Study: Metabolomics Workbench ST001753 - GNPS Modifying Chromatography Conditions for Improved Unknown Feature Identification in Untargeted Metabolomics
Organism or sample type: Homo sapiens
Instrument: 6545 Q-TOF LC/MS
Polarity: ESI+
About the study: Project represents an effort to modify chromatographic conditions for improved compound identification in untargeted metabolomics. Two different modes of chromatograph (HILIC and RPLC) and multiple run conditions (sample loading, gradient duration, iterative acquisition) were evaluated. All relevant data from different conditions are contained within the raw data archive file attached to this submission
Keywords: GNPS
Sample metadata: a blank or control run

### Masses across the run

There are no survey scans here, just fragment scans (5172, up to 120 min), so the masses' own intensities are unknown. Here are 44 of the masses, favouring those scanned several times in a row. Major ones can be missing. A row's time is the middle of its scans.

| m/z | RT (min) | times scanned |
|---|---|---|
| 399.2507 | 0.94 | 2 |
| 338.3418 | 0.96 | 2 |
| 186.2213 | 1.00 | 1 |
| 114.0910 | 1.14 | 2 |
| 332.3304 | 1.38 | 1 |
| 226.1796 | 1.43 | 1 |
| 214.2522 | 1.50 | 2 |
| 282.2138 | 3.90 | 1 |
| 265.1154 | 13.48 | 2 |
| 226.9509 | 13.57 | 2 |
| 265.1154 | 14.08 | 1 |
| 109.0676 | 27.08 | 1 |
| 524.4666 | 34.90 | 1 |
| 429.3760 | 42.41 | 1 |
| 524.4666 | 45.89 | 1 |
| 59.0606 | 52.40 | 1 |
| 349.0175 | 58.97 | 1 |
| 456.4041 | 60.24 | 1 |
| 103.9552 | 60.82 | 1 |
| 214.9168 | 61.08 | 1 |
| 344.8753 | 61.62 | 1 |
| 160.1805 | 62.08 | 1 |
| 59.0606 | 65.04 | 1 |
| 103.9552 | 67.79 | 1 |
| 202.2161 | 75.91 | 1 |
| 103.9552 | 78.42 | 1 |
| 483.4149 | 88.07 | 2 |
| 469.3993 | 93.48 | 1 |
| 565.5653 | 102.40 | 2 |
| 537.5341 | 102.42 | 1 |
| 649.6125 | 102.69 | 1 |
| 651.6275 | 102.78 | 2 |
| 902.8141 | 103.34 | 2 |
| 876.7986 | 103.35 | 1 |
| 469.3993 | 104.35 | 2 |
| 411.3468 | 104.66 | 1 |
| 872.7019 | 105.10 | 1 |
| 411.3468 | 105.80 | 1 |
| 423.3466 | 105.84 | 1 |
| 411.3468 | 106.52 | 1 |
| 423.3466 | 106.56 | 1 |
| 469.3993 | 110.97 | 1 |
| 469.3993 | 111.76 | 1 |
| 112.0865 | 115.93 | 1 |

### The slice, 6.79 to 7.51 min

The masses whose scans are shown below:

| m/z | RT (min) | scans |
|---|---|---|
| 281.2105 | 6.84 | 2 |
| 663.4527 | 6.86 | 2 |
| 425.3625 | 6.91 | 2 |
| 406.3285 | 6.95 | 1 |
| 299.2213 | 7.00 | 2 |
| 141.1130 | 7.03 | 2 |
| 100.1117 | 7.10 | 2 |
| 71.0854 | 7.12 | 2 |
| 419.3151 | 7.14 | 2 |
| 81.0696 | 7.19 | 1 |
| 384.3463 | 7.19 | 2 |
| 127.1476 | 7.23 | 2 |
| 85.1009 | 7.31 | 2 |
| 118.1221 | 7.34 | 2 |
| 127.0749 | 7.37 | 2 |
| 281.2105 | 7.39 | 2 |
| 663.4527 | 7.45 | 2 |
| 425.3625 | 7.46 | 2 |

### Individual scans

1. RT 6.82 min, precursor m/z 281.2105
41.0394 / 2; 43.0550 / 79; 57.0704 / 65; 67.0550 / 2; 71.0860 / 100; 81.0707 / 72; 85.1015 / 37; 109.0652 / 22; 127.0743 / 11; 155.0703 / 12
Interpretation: Ion formula C17H29O3+; adduct and structure open.
Peak formulas, by exact mass:
  43.0550 C3H7+
  57.0704 C4H9+
  71.0860 C5H11+
  81.0707 C6H9+
  85.1015 C6H13+
  109.0652 C7H9O+
  155.0703 C8H11O3+

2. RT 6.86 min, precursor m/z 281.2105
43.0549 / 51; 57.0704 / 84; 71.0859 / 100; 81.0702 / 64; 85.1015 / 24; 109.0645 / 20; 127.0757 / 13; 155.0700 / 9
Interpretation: Ion formula C17H29O3+; adduct and structure open.
Peak formulas, by exact mass:
  43.0549 C3H7+
  57.0704 C4H9+
  71.0859 C5H11+
  81.0702 C6H9+
  85.1015 C6H13+
  109.0645 C7H9O+
  127.0757 C7H11O2+
  155.0700 C8H11O3+

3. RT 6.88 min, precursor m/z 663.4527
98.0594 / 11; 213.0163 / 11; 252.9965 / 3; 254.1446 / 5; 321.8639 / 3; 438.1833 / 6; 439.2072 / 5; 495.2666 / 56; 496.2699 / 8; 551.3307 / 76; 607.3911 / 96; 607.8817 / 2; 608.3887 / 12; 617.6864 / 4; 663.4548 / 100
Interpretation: [M+H]+ of C42H63O4P, probably Tris(2,4-di-tert-butylphenyl)phosphate, CC(C)(C)c1ccc(OP(=O)(Oc2ccc(C(C)(C)C)cc2C(C)(C)C)Oc2ccc(C(C)(C)C)cc2C(C)(C)C)c(C(C)(C)C)c1. This scan alone may not settle the call.
Chance of each structure for C42H63O4P [M+H]+:
  Tris(2,4-di-tert-butylphenyl)phosphate, CC(C)(C)c1ccc(OP(=O)(Oc2ccc(C(C)(C)C)cc2C(C)(C)C)Oc2ccc(C(C)(C)C)cc2C(C)(C)C)c(C(C)(C)C)c1 (73%)
  other (27%)
Peak formulas, by exact mass:
  495.2666 C30H40O4P+
  551.3307 C34H48O4P+
  607.3911 C38H56O4P+
  663.4548 C42H64O4P+ (precursor)

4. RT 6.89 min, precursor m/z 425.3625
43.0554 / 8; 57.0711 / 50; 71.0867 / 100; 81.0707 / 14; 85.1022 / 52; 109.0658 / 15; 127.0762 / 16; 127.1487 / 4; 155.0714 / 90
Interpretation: Putatively DINCH (C26H48O4, [M+H]+): CC(C)CCCCCCOC(=O)C1CCCCC1C(=O)OCCCCCCC(C)C.
Peak formulas, by exact mass:
  71.0867 C5H11+ (*CCC(C)C)
  81.0707 C6H9+
  85.1022 C6H13+ (*CCCC(C)C)
  109.0658 C7H9O+
  127.0762 C7H11O2+
  127.1487 C9H19+ (*CCCCCCC(C)C)
  155.0714 C8H11O3+

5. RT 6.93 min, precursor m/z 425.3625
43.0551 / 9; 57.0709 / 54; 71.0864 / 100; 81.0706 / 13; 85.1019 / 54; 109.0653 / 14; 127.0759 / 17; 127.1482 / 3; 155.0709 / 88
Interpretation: DINCH, C26H48O4, [M+H]+, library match (level 2). SMILES C1CCCC(C(=O)OCCCCCCC(C)C)C1C(=O)OCCCCCCC(C)C.
Peak formulas, by exact mass:
  57.0709 C4H9+ (*CC(C)C)
  71.0864 C5H11+ (*CCC(C)C)
  81.0706 C6H9+
  85.1019 C6H13+ (*CCCC(C)C)
  109.0653 C7H9O+
  127.0759 C7H11O2+
  127.1482 C9H19+ (*CCCCCCC(C)C)
  155.0709 C8H11O3+

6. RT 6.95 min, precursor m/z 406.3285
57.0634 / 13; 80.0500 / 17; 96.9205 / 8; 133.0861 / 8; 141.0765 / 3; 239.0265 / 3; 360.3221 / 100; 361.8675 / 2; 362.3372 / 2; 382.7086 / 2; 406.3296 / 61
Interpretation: Precursor loses CH2O2 to 360.3221. Fragments with one fitting formula: 80.0500 C5H6N+. No confident formula. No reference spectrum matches.

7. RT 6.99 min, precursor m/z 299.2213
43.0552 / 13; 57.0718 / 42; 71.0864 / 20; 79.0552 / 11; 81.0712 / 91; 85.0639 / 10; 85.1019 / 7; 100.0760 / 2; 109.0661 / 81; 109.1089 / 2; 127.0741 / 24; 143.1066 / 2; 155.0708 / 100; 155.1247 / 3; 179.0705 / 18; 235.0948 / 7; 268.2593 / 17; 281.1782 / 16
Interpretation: Fragments with one fitting formula: 155.0708 C8H11O3+, 85.1019 C6H13+, 79.0552 C6H7+, 71.0864 C5H11+, 43.0552 C3H7+. No confident formula. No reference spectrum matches.

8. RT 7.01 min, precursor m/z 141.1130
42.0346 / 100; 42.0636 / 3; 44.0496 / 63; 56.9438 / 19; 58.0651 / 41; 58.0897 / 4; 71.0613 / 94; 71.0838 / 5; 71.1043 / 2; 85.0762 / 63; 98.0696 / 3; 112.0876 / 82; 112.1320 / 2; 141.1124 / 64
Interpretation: [M+H]+, C6H12N4, C1N2CN3CN1CN(C2)C3, Methenamine [level 2].
Peak formulas, by exact mass:
  42.0346 C2H4N+
  44.0496 C2H6N+
  58.0651 C3H8N+
  71.0613 C3H7N2+
  85.0762 C4H9N2+
  112.0876 C5H10N3+
  141.1124 C6H13N4+ (precursor)

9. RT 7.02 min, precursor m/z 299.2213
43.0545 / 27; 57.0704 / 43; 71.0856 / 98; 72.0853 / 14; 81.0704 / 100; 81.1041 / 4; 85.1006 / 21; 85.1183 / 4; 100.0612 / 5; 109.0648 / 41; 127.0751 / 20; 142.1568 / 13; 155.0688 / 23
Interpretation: Likely formula C17H30O4 ([M+H]+, ion C17H31O4+).
Chance of each structure for C17H30O4 [M+H]+:
  2-(7-methyloctoxycarbonyl)cyclohexane-1-carboxylic acid, CC(C)CCCCCCOC(=O)C1CCCCC1C(=O)O (in silico) (7%)
  Mono-isononyl-cyclohexane-1,2-dicarboxylate, CCCCC(C)CCCOC(=O)C1CCCCC1C(=O)O (5%)
  other (88%)
Peak formulas, by exact mass:
  43.0545 C3H7+
  57.0704 C4H9+
  71.0856 C5H11+
  81.0704 C6H9+
  85.1006 C6H13+
  109.0648 C7H9O+
  127.0751 C7H11O2+

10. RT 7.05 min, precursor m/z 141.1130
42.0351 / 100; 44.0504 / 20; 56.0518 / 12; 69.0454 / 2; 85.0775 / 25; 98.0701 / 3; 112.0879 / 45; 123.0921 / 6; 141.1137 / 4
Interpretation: Ion formula probably C6H13N4+. Another ion of the same compound would help confirm this.

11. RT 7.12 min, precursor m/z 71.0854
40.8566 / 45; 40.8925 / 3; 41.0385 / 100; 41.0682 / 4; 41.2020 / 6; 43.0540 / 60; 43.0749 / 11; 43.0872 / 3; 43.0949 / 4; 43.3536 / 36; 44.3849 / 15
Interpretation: Ion formula C5H11+; adduct and structure open.
Peak formulas, by exact mass:
  41.0385 C3H5+
  43.0540 C3H7+

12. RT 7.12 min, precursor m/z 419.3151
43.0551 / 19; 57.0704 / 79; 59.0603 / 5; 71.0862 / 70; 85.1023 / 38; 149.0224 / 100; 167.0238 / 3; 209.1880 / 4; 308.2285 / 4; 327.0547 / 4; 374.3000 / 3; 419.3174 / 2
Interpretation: C26H42O4, seen as [M+H]+. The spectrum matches Bis(3,5,5-trimethylhexyl) phthalate, CC(CCOC(=O)c1ccccc1C(=O)OCCC(C)CC(C)(C)C)CC(C)(C)C (MSI level 2). The isomer Diisononyl phthalate (CC(C)CCCCCCOC(=O)c1ccccc1C(=O)OCCCCCCC(C)C) fits about as well.
Peak formulas, by exact mass:
  43.0551 C3H7+
  57.0704 C4H9+
  71.0862 C5H11+
  85.1023 C6H13+
  149.0224 C8H5O3+
  419.3174 C26H43O4+ (precursor)

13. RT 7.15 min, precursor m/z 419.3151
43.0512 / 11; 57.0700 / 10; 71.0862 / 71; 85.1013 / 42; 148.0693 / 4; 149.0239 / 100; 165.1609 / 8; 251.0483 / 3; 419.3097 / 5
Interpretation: Formula candidates: C26H43O4+, score 0.78. If right, neutral C26H42O4, [M+H]+. If C26H43O4+: fragment formulas: 149.0239 C8H5O3+, 85.1013 C6H13+, 71.0862 C5H11+, 57.0700 C4H9+. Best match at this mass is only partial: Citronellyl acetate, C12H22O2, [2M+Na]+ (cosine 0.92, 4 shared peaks).

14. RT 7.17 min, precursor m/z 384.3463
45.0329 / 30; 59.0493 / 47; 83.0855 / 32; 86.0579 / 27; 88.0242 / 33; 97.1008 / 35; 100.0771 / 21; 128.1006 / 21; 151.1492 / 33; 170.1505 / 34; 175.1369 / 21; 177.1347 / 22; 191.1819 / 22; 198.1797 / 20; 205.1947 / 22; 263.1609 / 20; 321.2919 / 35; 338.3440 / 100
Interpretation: Ion formula C23H46NO3+; adduct and structure open.
Peak formulas, by exact mass:
  45.0329 C2H5O+
  59.0493 C3H7O+
  83.0855 C6H11+
  97.1008 C7H13+
  151.1492 C11H19+
  175.1369 C12H17N+•
  205.1947 C15H25+
  338.3440 C22H44NO+

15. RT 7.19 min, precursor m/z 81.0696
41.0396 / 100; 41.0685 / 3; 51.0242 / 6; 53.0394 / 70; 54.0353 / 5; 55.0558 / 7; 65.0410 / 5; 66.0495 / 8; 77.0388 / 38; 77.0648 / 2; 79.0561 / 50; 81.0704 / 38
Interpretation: Ion formula C6H9+; adduct and structure open. Possibly formed in the source.
Peak formulas, by exact mass:
  41.0396 C3H5+
  53.0394 C4H5+
  81.0704 C6H9+ (precursor)

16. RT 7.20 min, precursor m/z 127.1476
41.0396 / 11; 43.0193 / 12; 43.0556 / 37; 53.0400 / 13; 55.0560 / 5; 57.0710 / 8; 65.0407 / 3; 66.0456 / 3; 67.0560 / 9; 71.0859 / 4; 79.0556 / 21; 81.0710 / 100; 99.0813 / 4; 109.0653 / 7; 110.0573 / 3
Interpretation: Ion formula probably C9H19+. The call may need more than this one scan. Much of the strong signal is not assigned to this ion.

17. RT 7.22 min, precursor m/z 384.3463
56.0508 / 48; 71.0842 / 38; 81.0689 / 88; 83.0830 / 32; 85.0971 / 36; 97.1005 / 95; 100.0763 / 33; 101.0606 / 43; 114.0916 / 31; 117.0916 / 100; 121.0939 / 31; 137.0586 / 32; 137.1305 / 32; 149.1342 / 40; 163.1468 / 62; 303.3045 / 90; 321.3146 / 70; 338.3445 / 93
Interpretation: Ion formula C23H46NO3+; adduct and structure open. This scan alone may not settle the call.

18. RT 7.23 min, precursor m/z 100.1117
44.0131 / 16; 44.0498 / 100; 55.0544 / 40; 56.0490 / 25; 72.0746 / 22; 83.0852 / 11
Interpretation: Likely formula C6H13N ([M+H]+, ion C6H14N+).
Chance of each structure for C6H13N [M+H]+:
  CC1CCCCN1 (6%)
  Hexamethyleneimine, C1CCCNCC1 (4%)
  4-Methylpiperidine, CC1CCNCC1 (3%)
  other (87%)
Peak formulas, by exact mass:
  44.0498 C2H6N+
  55.0544 C4H7+
  56.0490 C3H6N+
  83.0852 C6H11+

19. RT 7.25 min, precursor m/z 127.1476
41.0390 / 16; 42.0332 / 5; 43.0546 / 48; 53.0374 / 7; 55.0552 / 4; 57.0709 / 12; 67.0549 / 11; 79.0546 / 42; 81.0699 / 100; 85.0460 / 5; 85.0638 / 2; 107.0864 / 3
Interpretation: Ion formula C9H19+; adduct and structure open. Much of the strong signal is not assigned to this ion.

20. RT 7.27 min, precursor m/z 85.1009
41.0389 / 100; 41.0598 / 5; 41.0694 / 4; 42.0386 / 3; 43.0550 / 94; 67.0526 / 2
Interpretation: Ion formula C6H13+; adduct and structure open.
Peak formulas, by exact mass:
  41.0389 C3H5+
  43.0550 C3H7+

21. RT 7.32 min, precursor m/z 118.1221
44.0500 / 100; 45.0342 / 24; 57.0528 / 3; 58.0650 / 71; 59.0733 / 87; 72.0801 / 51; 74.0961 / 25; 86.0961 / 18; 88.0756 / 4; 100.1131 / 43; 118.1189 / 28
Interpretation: Level 3: C6H15NO | [M+H]+ | N,N-Diethylethanolamine or isomer | CCN(CC)CCO.
Peak formulas, by exact mass:
  44.0500 C2H6N+
  45.0342 C2H5O+
  58.0650 C3H8N+
  72.0801 C4H10N+
  74.0961 C4H12N+
  100.1131 C6H14N+

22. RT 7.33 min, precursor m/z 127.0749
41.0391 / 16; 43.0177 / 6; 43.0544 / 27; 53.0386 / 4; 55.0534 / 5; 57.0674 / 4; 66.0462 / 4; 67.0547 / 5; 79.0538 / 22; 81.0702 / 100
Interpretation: Ion formula C7H11O2+; adduct and structure open.
Peak formulas, by exact mass:
  41.0391 C3H5+
  43.0177 C2H3O+
  43.0544 C3H7+
  53.0386 C4H5+
  55.0534 C4H7+
  67.0547 C5H7+
  79.0538 C6H7+
  81.0702 C6H9+

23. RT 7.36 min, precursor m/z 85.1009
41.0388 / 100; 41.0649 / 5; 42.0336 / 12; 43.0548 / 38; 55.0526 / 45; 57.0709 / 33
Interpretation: Ion formula C6H13+; adduct and structure open.
Chance of each structure for C6H12 [M+H]+:
  4-Methyl-1-pentene, C=CCC(C)C (15%)
  other (85%)
Peak formulas, by exact mass:
  41.0388 C3H5+
  43.0548 C3H7+
  57.0709 C4H9+

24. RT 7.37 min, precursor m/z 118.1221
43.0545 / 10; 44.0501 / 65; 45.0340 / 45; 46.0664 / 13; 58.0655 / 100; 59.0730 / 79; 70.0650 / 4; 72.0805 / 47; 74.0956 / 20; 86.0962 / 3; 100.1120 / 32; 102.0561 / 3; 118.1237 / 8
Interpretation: C6H15NO, [M+H]+: N,N-Diethylethanolamine or an isomer (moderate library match). N(CC)(CC)CCO.
Peak formulas, by exact mass:
  44.0501 C2H6N+
  45.0340 C2H5O+
  58.0655 C3H8N+
  70.0650 C4H8N+
  72.0805 C4H10N+
  74.0956 C4H12N+
  100.1120 C6H14N+
  118.1237 C6H16NO+ (precursor)

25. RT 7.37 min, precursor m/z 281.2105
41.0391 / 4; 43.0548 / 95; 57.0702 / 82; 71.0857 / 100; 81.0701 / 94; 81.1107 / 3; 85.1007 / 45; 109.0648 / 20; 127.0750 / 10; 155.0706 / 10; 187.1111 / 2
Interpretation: Ion formula C17H29O3+; adduct and structure open.
Peak formulas, by exact mass:
  43.0548 C3H7+
  57.0702 C4H9+
  71.0857 C5H11+
  81.0701 C6H9+
  85.1007 C6H13+
  109.0648 C7H9O+
  127.0750 C7H11O2+
  155.0706 C8H11O3+

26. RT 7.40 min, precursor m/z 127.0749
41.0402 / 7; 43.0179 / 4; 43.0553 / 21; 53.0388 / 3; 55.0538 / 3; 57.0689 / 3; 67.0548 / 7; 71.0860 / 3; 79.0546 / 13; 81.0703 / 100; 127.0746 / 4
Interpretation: Ion formula C7H11O2+; adduct and structure open.
Peak formulas, by exact mass:
  43.0179 C2H3O+
  43.0553 C3H7+
  67.0548 C5H7+
  79.0546 C6H7+
  81.0703 C6H9+
  127.0746 C7H11O2+ (precursor)

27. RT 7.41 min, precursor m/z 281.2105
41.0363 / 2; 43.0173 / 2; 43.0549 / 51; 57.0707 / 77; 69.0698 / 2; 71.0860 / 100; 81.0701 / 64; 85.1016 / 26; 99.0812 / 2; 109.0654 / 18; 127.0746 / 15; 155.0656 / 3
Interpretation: Ion formula C17H29O3+; adduct and structure open.
Peak formulas, by exact mass:
  43.0549 C3H7+
  57.0707 C4H9+
  71.0860 C5H11+
  81.0701 C6H9+
  85.1016 C6H13+
  109.0654 C7H9O+
  127.0746 C7H11O2+

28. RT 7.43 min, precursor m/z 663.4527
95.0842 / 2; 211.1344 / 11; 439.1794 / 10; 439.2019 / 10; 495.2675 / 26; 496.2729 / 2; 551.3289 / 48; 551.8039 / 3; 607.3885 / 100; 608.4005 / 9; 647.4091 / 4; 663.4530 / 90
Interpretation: Level 3: C42H63O4P | [M+H]+ | Tris(2,4-di-tert-butylphenyl)phosphate or isomer | c1cc(C(C)(C)C)cc(C(C)(C)C)c1OP(=O)(Oc1ccc(C(C)(C)C)cc1C(C)(C)C)Oc1ccc(C(C)(C)C)cc1C(C)(C)C.
Peak formulas, by exact mass:
  439.2019 C26H32O4P+
  495.2675 C30H40O4P+
  551.3289 C34H48O4P+
  607.3885 C38H56O4P+
  663.4530 C42H64O4P+ (precursor)

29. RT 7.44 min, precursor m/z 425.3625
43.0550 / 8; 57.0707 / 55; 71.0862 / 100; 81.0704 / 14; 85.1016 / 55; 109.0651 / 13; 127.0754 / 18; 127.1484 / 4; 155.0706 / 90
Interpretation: Level 2: DINCH | C26H48O4 | [M+H]+ | CC(C)CCCCCCOC(=O)C1CCCCC1C(=O)OCCCCCCC(C)C.
Peak formulas, by exact mass:
  57.0707 C4H9+ (*CC(C)C)
  71.0862 C5H11+ (*CCC(C)C)
  81.0704 C6H9+
  85.1016 C6H13+ (*CCCC(C)C)
  109.0651 C7H9O+
  127.0754 C7H11O2+
  127.1484 C9H19+ (*CCCCCCC(C)C)
  155.0706 C8H11O3+

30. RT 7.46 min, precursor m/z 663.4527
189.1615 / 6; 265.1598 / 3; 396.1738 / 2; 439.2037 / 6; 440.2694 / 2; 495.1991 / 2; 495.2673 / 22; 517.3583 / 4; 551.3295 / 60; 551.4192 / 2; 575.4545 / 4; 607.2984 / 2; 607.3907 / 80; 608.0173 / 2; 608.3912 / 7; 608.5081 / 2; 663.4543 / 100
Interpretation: [M+H]+ of C42H63O4P, probably Tris(2,4-di-tert-butylphenyl)phosphate, CC(C)(C)c1ccc(OP(=O)(Oc2ccc(C(C)(C)C)cc2C(C)(C)C)Oc2ccc(C(C)(C)C)cc2C(C)(C)C)c(C(C)(C)C)c1.
Chance of each structure for C42H63O4P [M+H]+:
  Tris(2,4-di-tert-butylphenyl)phosphate, CC(C)(C)c1ccc(OP(=O)(Oc2ccc(C(C)(C)C)cc2C(C)(C)C)Oc2ccc(C(C)(C)C)cc2C(C)(C)C)c(C(C)(C)C)c1 (75%)
  other (25%)
Peak formulas, by exact mass:
  265.1598 C19H21O+
  439.2037 C26H32O4P+
  495.2673 C30H40O4P+
  551.3295 C34H48O4P+
  607.3907 C38H56O4P+
  663.4543 C42H64O4P+ (precursor)

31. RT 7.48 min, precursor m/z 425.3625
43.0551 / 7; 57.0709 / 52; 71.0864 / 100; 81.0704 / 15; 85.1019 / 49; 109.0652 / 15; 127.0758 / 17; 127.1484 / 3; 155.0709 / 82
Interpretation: [M+H]+ of DINCH (C26H48O4); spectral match. O=C(OCCCCCCC(C)C)C1CCCCC1C(=O)OCCCCCCC(C)C.
Peak formulas, by exact mass:
  57.0709 C4H9+ (*CC(C)C)
  71.0864 C5H11+ (*CCC(C)C)
  81.0704 C6H9+
  85.1019 C6H13+ (*CCCC(C)C)
  109.0652 C7H9O+
  127.0758 C7H11O2+
  127.1484 C9H19+ (*CCCCCCC(C)C)
  155.0709 C8H11O3+

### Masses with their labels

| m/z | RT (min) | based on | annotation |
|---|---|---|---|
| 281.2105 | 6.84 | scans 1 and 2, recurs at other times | C17H29O3+ (perhaps background, or a peak's tail) |
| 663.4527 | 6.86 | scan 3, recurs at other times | likely Tris(2,4-di-tert-butylphenyl)phosphate, C42H63O4P [M+H]+, usually a lab contaminant (perhaps background, or a peak's tail) |
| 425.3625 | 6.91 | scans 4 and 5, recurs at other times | putatively DINCH, C26H48O4 [M+H]+, usually a lab contaminant (perhaps background, or a peak's tail) |
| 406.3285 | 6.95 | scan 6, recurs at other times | unknown (perhaps background, or a peak's tail) |
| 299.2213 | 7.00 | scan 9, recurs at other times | probably C17H30O4 [M+H]+ (perhaps background, or a peak's tail) |
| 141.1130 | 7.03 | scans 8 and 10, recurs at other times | putatively Methenamine, C6H12N4 [M+H]+, usually a lab contaminant (perhaps background, or a peak's tail) |
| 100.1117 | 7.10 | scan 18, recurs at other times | probably C6H13N [M+H]+ (perhaps background, or a peak's tail) |
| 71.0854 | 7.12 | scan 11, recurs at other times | C5H11+ (perhaps background, or a peak's tail) |
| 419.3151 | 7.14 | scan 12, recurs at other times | putatively Bis(3,5,5-trimethylhexyl) phthalate or an isomer, C26H42O4 [M+H]+, usually a lab contaminant (perhaps background, or a peak's tail) |
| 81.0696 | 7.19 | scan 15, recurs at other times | probably C6H9+ (perhaps background, or a peak's tail) |
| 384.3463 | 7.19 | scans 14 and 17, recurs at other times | C23H46NO3+ (perhaps background, or a peak's tail) |
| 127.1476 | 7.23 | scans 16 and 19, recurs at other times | tentatively C9H19+ (the spectrum may be mixed) (perhaps background, or a peak's tail) |
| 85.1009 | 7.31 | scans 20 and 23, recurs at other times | C6H13+ (perhaps background, or a peak's tail) |
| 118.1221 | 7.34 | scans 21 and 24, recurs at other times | tentatively N,N-Diethylethanolamine or an isomer, C6H15NO [M+H]+, usually a lab contaminant (perhaps background, or a peak's tail) |
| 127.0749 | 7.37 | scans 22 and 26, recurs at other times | C7H11O2+ (perhaps background, or a peak's tail) |
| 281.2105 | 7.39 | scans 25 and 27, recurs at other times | C17H29O3+ (perhaps background, or a peak's tail) |
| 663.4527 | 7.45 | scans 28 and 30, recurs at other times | likely Tris(2,4-di-tert-butylphenyl)phosphate, C42H63O4P [M+H]+, usually a lab contaminant (perhaps background, or a peak's tail) |
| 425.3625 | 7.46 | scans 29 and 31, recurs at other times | putatively DINCH, C26H48O4 [M+H]+, usually a lab contaminant (perhaps background, or a peak's tail) |